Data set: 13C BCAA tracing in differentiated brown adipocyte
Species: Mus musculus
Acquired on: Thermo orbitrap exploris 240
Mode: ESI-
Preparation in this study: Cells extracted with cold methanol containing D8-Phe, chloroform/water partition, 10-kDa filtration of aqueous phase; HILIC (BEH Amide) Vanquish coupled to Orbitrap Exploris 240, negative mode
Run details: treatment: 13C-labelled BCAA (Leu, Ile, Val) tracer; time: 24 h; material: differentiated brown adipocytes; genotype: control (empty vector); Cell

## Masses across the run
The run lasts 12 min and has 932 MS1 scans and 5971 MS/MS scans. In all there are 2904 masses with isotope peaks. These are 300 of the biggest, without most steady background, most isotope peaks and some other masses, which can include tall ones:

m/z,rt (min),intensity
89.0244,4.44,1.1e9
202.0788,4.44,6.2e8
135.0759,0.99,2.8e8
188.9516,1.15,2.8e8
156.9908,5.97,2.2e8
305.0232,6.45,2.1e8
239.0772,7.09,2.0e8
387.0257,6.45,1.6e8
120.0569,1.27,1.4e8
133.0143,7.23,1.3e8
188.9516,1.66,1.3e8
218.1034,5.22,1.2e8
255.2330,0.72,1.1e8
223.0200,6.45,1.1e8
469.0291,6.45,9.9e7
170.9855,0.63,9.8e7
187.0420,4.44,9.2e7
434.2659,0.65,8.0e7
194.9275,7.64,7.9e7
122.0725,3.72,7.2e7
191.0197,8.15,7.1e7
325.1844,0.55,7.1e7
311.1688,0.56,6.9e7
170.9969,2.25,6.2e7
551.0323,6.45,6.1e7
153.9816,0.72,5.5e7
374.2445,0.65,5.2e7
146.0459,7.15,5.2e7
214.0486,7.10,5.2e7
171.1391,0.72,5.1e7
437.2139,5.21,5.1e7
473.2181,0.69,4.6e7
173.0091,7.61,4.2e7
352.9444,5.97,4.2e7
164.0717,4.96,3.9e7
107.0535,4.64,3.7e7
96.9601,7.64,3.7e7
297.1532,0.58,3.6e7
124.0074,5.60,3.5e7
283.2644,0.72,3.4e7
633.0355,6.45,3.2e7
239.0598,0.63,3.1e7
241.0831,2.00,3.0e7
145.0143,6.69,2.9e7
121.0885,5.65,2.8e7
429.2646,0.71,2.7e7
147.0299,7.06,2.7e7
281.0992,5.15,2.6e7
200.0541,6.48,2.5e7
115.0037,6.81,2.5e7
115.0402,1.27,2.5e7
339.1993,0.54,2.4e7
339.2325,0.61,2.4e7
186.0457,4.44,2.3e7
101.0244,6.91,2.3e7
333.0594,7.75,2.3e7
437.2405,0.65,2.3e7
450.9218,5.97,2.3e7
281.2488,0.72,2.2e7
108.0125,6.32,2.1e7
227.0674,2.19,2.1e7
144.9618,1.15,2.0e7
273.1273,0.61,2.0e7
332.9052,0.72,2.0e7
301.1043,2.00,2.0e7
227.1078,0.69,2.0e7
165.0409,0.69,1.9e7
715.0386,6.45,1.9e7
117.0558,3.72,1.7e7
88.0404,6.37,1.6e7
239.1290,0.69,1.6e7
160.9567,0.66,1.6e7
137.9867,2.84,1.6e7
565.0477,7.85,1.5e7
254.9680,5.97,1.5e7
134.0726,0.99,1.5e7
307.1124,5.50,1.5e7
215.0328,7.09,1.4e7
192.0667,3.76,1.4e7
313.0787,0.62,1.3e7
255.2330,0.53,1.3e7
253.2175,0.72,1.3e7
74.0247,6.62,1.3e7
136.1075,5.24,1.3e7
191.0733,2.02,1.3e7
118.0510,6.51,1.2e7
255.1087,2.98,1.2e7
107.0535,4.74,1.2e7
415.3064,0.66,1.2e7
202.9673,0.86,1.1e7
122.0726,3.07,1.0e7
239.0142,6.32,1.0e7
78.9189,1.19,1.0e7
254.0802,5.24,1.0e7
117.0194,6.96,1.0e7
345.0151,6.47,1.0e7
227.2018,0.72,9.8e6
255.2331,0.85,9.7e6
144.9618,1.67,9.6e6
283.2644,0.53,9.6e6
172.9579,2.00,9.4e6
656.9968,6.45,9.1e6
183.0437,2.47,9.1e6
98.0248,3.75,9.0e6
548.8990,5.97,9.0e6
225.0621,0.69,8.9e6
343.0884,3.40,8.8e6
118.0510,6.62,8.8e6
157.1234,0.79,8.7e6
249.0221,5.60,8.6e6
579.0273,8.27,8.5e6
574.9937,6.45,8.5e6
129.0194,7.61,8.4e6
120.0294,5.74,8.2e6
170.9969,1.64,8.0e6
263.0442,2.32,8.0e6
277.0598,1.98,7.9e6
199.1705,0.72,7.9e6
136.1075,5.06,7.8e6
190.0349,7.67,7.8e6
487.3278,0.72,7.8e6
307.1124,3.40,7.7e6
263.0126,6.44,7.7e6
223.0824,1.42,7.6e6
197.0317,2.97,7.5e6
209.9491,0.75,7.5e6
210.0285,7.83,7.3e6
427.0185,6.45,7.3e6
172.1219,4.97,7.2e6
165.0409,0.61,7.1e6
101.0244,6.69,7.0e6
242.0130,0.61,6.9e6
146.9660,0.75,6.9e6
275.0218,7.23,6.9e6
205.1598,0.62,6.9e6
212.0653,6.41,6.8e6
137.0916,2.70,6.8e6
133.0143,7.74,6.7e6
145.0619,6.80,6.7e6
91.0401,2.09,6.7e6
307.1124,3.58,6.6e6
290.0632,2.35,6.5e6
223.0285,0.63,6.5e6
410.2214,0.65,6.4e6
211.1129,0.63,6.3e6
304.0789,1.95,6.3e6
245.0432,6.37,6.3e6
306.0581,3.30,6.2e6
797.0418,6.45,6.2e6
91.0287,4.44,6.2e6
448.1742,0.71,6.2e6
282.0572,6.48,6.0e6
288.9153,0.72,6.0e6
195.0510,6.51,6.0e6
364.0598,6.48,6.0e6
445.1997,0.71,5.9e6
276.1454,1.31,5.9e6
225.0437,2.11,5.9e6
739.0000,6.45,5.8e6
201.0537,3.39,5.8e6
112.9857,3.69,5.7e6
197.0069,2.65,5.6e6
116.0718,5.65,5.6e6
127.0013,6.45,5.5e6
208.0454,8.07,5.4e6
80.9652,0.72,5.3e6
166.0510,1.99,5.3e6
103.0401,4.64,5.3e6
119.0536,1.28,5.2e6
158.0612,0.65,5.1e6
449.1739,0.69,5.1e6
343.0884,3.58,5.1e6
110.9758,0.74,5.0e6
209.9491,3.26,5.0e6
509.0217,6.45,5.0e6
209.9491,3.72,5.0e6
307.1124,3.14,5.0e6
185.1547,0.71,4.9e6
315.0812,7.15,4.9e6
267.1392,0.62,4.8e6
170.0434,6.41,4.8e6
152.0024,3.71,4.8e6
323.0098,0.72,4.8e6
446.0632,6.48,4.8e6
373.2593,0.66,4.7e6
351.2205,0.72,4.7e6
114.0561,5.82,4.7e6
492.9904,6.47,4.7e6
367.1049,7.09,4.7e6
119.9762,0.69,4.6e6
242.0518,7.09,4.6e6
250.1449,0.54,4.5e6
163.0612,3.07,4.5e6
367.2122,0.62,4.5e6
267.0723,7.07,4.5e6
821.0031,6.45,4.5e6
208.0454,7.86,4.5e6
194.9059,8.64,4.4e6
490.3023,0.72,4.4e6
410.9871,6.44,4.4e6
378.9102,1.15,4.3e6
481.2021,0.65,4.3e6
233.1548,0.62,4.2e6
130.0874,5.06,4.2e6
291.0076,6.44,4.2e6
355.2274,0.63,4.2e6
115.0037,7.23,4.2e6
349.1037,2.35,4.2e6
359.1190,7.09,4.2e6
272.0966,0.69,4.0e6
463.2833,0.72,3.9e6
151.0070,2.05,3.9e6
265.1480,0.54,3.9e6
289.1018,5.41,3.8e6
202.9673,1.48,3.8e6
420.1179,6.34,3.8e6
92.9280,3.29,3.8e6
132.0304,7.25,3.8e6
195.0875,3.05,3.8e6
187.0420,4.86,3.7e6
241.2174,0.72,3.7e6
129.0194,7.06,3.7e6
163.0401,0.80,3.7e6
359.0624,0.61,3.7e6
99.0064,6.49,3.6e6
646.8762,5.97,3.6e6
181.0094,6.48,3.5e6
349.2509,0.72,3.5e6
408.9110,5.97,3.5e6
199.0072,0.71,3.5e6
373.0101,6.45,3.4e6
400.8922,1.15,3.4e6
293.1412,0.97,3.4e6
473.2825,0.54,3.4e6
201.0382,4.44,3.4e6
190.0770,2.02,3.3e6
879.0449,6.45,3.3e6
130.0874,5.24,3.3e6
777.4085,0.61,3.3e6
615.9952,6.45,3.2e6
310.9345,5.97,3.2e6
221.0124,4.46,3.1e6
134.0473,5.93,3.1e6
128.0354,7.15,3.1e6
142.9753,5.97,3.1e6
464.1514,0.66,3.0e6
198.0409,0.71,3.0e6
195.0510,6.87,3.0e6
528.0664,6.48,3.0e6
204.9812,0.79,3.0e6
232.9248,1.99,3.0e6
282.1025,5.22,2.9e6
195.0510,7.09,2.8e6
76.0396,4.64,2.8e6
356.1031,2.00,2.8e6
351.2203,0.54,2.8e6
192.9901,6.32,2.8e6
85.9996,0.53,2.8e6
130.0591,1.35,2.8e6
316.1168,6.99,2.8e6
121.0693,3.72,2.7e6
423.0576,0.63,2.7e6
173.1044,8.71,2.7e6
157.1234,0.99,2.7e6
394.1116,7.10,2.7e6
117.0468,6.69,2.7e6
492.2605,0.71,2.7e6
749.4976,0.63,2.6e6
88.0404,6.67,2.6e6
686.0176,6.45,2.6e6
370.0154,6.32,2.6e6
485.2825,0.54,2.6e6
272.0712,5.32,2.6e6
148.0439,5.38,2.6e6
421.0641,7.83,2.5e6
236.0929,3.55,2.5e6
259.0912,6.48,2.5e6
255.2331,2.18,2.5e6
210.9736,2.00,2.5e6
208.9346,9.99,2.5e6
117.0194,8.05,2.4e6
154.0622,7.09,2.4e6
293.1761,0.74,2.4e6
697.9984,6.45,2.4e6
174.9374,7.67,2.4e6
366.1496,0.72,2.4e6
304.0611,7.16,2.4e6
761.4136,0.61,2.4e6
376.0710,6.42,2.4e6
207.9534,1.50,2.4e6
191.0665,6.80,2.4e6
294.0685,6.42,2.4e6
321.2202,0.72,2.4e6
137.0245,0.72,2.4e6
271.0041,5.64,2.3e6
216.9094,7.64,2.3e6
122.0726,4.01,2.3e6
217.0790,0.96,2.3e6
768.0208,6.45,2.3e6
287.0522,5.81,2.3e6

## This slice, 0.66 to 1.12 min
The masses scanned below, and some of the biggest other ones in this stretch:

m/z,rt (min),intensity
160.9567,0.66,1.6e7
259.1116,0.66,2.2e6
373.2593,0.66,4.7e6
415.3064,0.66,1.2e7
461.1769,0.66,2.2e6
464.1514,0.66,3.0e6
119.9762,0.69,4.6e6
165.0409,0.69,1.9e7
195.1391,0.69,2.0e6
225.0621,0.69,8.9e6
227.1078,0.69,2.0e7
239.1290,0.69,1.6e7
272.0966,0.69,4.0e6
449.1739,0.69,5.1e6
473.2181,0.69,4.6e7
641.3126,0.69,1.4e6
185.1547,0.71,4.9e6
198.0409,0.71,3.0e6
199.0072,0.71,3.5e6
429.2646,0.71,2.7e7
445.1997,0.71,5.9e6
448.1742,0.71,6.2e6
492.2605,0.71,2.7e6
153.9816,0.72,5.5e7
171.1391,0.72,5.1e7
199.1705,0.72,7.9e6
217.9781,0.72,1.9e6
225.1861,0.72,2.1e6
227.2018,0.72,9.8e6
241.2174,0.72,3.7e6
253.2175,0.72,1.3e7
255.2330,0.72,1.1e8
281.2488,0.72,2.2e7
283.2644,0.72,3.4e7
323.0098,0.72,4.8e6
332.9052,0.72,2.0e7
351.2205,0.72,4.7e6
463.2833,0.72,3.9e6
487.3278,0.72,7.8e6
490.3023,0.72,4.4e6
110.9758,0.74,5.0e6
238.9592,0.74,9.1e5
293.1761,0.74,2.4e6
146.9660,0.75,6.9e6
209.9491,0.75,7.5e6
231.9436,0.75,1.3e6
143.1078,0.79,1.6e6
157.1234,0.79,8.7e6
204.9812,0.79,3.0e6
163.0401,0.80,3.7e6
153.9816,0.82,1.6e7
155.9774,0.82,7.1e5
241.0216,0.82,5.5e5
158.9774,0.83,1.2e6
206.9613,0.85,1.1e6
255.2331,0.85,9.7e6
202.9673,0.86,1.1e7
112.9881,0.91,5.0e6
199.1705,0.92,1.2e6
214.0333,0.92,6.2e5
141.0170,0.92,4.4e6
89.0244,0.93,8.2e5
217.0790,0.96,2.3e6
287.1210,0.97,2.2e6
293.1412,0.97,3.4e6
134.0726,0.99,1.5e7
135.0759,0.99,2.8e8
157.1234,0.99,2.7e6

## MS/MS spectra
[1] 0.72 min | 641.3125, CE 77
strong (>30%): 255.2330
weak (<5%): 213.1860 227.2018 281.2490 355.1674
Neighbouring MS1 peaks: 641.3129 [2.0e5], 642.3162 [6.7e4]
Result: Formula candidates: C40H41N4O4-, score 0.09.

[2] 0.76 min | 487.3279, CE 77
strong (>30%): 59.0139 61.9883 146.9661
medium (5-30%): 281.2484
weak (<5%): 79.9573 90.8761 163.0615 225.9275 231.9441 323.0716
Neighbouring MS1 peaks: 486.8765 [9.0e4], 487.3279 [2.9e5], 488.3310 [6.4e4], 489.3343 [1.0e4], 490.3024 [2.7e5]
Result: Ion formula probably C26H47O8-. Some main peaks are unassigned, so the spectrum may be mixed.

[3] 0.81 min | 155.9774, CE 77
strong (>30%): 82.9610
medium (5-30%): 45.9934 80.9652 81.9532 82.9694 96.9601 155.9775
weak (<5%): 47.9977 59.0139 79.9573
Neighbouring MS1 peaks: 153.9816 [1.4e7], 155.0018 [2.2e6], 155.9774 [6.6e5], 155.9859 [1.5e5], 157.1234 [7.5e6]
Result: Reads as inorganic or metal-containing ion. Estimated probability 0.80.

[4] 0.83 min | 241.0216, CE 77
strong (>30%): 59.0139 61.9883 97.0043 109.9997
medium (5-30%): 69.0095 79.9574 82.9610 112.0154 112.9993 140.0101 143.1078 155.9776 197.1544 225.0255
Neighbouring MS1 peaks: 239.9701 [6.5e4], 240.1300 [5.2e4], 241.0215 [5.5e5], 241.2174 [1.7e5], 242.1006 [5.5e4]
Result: Ion formula probably C7H5N4O6-. Estimated probability 0.51.
Peak formulas, by exact mass: 69.0095 C2HN2O-; 97.0043 C3HN2O2-; 109.9997 C3N3O2-; 112.0154 C3H2N3O2-; 112.9993 C3HN2O3-; 140.0101 C4H2N3O3-

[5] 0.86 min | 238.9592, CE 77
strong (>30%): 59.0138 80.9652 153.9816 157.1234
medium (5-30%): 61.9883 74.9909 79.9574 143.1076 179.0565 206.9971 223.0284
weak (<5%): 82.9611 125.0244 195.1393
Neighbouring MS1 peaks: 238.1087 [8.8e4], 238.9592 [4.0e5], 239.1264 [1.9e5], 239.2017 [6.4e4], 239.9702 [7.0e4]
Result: Small ions: 59.0138 C2H3O2-. The spectrum may be mixed.

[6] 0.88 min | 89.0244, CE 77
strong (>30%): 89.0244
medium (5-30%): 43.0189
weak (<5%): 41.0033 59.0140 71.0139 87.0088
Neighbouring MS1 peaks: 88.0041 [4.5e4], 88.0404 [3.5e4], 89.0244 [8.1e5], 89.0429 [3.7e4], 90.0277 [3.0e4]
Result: Composition C3H5O3-; not identified further. Estimated probability 1.00.
Peak formulas, by exact mass: 41.0033 C2HO-; 43.0189 C2H3O-; 59.0140 C2H3O2-; 71.0139 C3H3O2-; 89.0244 C3H5O3- precursor

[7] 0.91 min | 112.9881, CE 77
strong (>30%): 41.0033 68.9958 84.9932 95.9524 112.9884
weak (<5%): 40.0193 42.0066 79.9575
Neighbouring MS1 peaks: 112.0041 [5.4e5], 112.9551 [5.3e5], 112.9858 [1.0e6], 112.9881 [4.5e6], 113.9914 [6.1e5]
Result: Likely formula C4H2O4 ([M-H]-, ion C4HO4-). Estimated probability 0.98.
Peak formulas, by exact mass: 41.0033 C2HO-; 84.9932 C3HO3-; 112.9884 C4HO4- precursor
Candidates for C4H2O4 [M-H]-, with the chance of each: 1,4-dioxine-2,3-dione, O=c1occoc1=O 0.12; O=C1C=C(O)OC1=O (in silico) 0.09; 4-hydroxyfuran-2,3-dione, O=C1OC=C(O)C1=O 0.09; none of these 0.70

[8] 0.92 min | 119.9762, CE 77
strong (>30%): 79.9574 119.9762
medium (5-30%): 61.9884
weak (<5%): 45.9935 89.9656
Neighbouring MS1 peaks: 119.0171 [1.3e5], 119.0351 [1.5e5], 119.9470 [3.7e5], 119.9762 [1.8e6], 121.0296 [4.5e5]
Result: Composition C2H2NO3S-; not identified further. Estimated probability 0.99.

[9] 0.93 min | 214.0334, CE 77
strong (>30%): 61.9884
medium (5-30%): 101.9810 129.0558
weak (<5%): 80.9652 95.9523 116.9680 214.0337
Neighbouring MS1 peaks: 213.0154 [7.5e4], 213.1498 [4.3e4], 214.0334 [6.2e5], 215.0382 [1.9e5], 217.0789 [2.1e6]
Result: No confident match or formula.

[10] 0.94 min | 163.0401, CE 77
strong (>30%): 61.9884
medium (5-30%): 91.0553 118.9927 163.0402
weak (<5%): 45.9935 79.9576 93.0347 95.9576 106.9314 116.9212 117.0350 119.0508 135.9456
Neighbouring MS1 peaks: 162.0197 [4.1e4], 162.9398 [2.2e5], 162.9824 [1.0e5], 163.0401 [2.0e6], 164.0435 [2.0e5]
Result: Composition C9H7O3-; not identified further. Some main peaks are unassigned, so the spectrum may be mixed.

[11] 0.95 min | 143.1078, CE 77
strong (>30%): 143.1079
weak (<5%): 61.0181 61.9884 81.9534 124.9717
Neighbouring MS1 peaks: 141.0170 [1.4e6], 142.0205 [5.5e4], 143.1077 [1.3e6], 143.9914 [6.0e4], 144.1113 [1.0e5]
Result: Composition C8H15O2-; not identified further.

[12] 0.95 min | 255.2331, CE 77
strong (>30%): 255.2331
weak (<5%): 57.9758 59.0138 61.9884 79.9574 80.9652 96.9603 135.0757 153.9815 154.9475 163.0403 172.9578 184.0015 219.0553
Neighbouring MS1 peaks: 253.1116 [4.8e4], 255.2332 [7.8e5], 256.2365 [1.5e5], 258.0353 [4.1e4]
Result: Composition C16H31O2-; not identified further. This scan alone may not settle the call.

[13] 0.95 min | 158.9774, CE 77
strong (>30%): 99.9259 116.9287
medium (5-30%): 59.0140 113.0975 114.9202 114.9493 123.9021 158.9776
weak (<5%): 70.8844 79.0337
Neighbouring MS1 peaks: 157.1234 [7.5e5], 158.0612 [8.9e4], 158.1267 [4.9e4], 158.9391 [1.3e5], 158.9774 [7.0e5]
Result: Composition C7H5Cl2-; not identified further. May be an in-source fragment. Some main peaks are unassigned, so the spectrum may be mixed.

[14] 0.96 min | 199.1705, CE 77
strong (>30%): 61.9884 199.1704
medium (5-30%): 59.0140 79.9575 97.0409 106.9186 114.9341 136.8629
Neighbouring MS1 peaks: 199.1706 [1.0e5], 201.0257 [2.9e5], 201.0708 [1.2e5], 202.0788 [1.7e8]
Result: Ion formula probably C12H23O2-.

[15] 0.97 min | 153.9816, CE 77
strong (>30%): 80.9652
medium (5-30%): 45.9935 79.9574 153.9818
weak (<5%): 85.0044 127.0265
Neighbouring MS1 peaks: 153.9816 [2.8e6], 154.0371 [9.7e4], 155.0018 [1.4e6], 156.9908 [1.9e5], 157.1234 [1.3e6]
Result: Likely 2-nitroethanesulfonic acid, O=[N+]([O-])CCS(=O)(=O)O (C2H5NO5S, [M-H]-). Estimated probability 0.80. Likely class: Organic sulfonic acids and derivatives.
Peak formulas, by exact mass: 80.9652 HO3S-; 153.9818 C2H4NO5S- precursor
Candidates for C2H5NO5S [M-H]-, with the chance of each: 2-nitroethanesulfonic acid, O=[N+]([O-])CCS(=O)(=O)O 0.80; none of these 0.20

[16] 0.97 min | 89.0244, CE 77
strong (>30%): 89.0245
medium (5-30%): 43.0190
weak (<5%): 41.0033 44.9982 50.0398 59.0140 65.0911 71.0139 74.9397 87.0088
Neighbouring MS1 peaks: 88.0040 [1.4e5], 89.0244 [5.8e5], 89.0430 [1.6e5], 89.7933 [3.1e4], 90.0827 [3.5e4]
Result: Composition C3H5O3-; not identified further. Estimated probability 1.00.
Peak formulas, by exact mass: 41.0033 C2HO-; 43.0190 C2H3O-; 44.9982 CHO2-; 59.0140 C2H3O2-; 71.0139 C3H3O2-; 89.0245 C3H5O3- precursor

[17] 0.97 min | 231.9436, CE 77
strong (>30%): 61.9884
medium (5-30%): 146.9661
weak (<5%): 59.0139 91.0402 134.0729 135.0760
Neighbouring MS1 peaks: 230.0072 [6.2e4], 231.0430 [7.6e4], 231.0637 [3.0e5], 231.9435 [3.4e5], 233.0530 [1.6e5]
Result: Reads as salt cluster ion (N3O9Na2-). Estimated probability 0.97.

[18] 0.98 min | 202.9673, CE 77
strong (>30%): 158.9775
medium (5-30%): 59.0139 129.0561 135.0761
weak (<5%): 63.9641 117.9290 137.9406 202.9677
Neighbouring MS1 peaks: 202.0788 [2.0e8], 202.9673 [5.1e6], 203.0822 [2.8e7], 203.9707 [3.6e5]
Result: Likely formula C8H6Cl2O2 ([M-H]-, ion C8H5Cl2O2-). Estimated probability 0.98.
Peak formulas, by exact mass: 59.0139 C2H3O2-; 158.9775 C7H5Cl2-; 202.9677 C8H5Cl2O2- precursor

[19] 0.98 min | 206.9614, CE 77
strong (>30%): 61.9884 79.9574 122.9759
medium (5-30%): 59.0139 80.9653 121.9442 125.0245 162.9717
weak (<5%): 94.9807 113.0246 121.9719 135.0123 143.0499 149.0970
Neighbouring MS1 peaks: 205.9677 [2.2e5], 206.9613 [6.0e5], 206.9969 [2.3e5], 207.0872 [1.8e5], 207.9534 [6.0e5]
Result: Ion formula probably C7H5Cl2O3-. Another ion of the same compound would help confirm this.

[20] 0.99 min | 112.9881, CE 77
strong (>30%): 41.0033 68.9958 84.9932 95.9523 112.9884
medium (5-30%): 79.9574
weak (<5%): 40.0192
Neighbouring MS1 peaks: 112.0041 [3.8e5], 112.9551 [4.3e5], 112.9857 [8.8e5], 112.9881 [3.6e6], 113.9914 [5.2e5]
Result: Likely formula C4H2O4 ([M-H]-, ion C4HO4-). Estimated probability 0.98.
Peak formulas, by exact mass: 41.0033 C2HO-; 84.9932 C3HO3-; 112.9884 C4HO4- precursor
Candidates for C4H2O4 [M-H]-, with the chance of each: 1,4-dioxine-2,3-dione, O=c1occoc1=O 0.12; O=C1C=C(O)OC1=O (in silico) 0.09; 4-hydroxyfuran-2,3-dione, O=C1OC=C(O)C1=O 0.09; none of these 0.70

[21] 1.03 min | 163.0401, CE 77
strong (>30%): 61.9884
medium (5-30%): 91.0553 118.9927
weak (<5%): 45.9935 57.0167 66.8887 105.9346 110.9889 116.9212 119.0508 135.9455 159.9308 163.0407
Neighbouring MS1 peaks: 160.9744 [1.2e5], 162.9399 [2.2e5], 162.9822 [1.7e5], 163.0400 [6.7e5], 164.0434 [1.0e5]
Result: Composition C9H7O3-; not identified further. Some main peaks are unassigned, so the spectrum may be mixed.

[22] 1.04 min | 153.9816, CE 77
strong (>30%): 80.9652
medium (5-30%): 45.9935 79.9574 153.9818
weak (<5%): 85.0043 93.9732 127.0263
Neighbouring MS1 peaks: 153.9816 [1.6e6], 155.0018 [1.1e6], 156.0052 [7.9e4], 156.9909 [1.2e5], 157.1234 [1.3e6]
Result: Likely 2-nitroethanesulfonic acid, O=[N+]([O-])CCS(=O)(=O)O (C2H5NO5S, [M-H]-). Estimated probability 0.80. Likely class: Organic sulfonic acids and derivatives.
Peak formulas, by exact mass: 80.9652 HO3S-; 153.9818 C2H4NO5S- precursor
Candidates for C2H5NO5S [M-H]-, with the chance of each: 2-nitroethanesulfonic acid, O=[N+]([O-])CCS(=O)(=O)O 0.80; none of these 0.20

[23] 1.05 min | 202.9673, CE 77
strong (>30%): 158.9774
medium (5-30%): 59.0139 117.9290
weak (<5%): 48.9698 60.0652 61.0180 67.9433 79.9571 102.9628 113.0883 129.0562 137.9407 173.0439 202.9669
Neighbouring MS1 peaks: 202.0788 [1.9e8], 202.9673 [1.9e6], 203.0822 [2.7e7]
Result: Likely formula C8H6Cl2O2 ([M-H]-, ion C8H5Cl2O2-). This scan alone may not settle the call. Estimated probability 0.83. The spectrum may be mixed.
Peak formulas, by exact mass: 59.0139 C2H3O2-; 158.9774 C7H5Cl2-; 202.9669 C8H5Cl2O2- precursor
Candidates for C8H6Cl2O2 [M-H]-, with the chance of each: 2-(3,4-dichlorophenyl)acetic acid, O=C(O)Cc1ccc(Cl)c(Cl)c1 0.21; 2-chloro-6-(chloromethyl)benzoic acid, O=C(O)c1c(Cl)cccc1CCl 0.07; 2-(2,6-dichlorophenyl)acetic acid, O=C(O)Cc1c(Cl)cccc1Cl 0.04; none of these 0.68

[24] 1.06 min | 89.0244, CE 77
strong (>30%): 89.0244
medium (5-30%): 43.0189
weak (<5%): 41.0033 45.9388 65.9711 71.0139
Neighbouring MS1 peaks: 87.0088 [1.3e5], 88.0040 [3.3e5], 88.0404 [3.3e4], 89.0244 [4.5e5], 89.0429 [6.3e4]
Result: Composition C3H5O3-; not identified further. Estimated probability 1.00.
Peak formulas, by exact mass: 41.0033 C2HO-; 43.0189 C2H3O-; 71.0139 C3H3O2-; 89.0244 C3H5O3- precursor

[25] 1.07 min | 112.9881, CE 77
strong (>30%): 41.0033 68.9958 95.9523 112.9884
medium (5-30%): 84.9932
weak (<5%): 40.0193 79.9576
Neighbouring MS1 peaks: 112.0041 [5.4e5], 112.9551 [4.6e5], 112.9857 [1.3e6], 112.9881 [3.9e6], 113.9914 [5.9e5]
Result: Precursor loses CO to 84.9932. Small ions: 41.0033 C2HO-.

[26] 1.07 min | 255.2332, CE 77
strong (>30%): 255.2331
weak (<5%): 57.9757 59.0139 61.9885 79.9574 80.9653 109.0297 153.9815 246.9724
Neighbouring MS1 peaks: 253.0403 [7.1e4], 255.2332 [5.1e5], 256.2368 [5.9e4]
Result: Composition C16H31O2-; not identified further. This scan alone may not settle the call.

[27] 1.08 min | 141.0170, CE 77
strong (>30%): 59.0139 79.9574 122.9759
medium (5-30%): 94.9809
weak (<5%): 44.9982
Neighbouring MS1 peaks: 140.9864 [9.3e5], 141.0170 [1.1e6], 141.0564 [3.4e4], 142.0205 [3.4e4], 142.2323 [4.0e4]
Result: Reads as inorganic or metal-containing ion. Estimated probability 0.80.

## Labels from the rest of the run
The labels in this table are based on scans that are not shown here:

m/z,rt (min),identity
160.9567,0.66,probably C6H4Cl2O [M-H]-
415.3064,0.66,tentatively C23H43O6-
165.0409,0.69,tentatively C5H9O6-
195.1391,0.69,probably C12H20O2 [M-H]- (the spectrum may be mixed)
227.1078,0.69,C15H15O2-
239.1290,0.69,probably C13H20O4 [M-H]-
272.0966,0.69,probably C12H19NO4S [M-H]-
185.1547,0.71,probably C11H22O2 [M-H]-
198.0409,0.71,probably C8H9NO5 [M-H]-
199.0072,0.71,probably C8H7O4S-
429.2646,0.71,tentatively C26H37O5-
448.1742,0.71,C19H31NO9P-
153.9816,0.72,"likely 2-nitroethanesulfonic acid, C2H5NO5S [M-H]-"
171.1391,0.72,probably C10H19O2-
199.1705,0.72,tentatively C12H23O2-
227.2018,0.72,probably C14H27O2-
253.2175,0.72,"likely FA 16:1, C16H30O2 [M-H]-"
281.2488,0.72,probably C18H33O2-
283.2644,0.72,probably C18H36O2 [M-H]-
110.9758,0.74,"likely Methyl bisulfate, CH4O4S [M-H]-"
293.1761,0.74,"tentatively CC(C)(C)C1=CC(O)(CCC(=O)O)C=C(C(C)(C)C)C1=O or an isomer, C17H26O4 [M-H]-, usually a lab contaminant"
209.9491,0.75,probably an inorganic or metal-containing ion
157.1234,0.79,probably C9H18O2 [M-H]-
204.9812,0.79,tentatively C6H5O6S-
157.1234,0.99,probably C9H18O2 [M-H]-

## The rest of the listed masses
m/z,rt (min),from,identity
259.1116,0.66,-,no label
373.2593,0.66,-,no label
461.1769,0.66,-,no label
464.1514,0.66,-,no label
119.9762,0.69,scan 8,C2H2NO3S-
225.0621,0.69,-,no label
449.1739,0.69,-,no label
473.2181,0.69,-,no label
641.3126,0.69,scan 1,no label
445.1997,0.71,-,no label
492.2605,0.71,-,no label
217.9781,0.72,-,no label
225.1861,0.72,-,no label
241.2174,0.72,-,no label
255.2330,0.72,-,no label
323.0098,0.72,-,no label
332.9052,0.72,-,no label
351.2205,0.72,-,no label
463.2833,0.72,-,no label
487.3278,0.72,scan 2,tentatively C26H47O8- (the spectrum may be mixed)
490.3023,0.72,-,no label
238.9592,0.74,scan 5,no label
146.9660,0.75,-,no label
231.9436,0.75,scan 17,probably a salt cluster ion
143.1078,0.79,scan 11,probably C8H15O2-
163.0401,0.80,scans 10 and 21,probably C9H7O3- (the spectrum may be mixed)
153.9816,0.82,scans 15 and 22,"likely 2-nitroethanesulfonic acid, C2H5NO5S [M-H]-"
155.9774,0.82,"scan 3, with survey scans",probably an isotope peak of 153.9816
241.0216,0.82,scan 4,tentatively C7H5N4O6-
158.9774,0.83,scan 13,probably C7H5Cl2- (the spectrum may be mixed)
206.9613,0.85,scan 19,tentatively C7H5Cl2O3-
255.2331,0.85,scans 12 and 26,probably C16H31O2-
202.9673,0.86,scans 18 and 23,probably C8H6Cl2O2 [M-H]-
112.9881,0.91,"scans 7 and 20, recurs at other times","probably C4H2O4 [M-H]- (perhaps background, or a peak's tail)"
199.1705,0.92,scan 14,tentatively C12H23O2-
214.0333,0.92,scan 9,no label
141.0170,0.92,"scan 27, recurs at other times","probably an inorganic or metal-containing ion (perhaps background, or a peak's tail)"
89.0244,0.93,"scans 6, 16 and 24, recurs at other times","C3H5O3- (perhaps background, or a peak's tail)"
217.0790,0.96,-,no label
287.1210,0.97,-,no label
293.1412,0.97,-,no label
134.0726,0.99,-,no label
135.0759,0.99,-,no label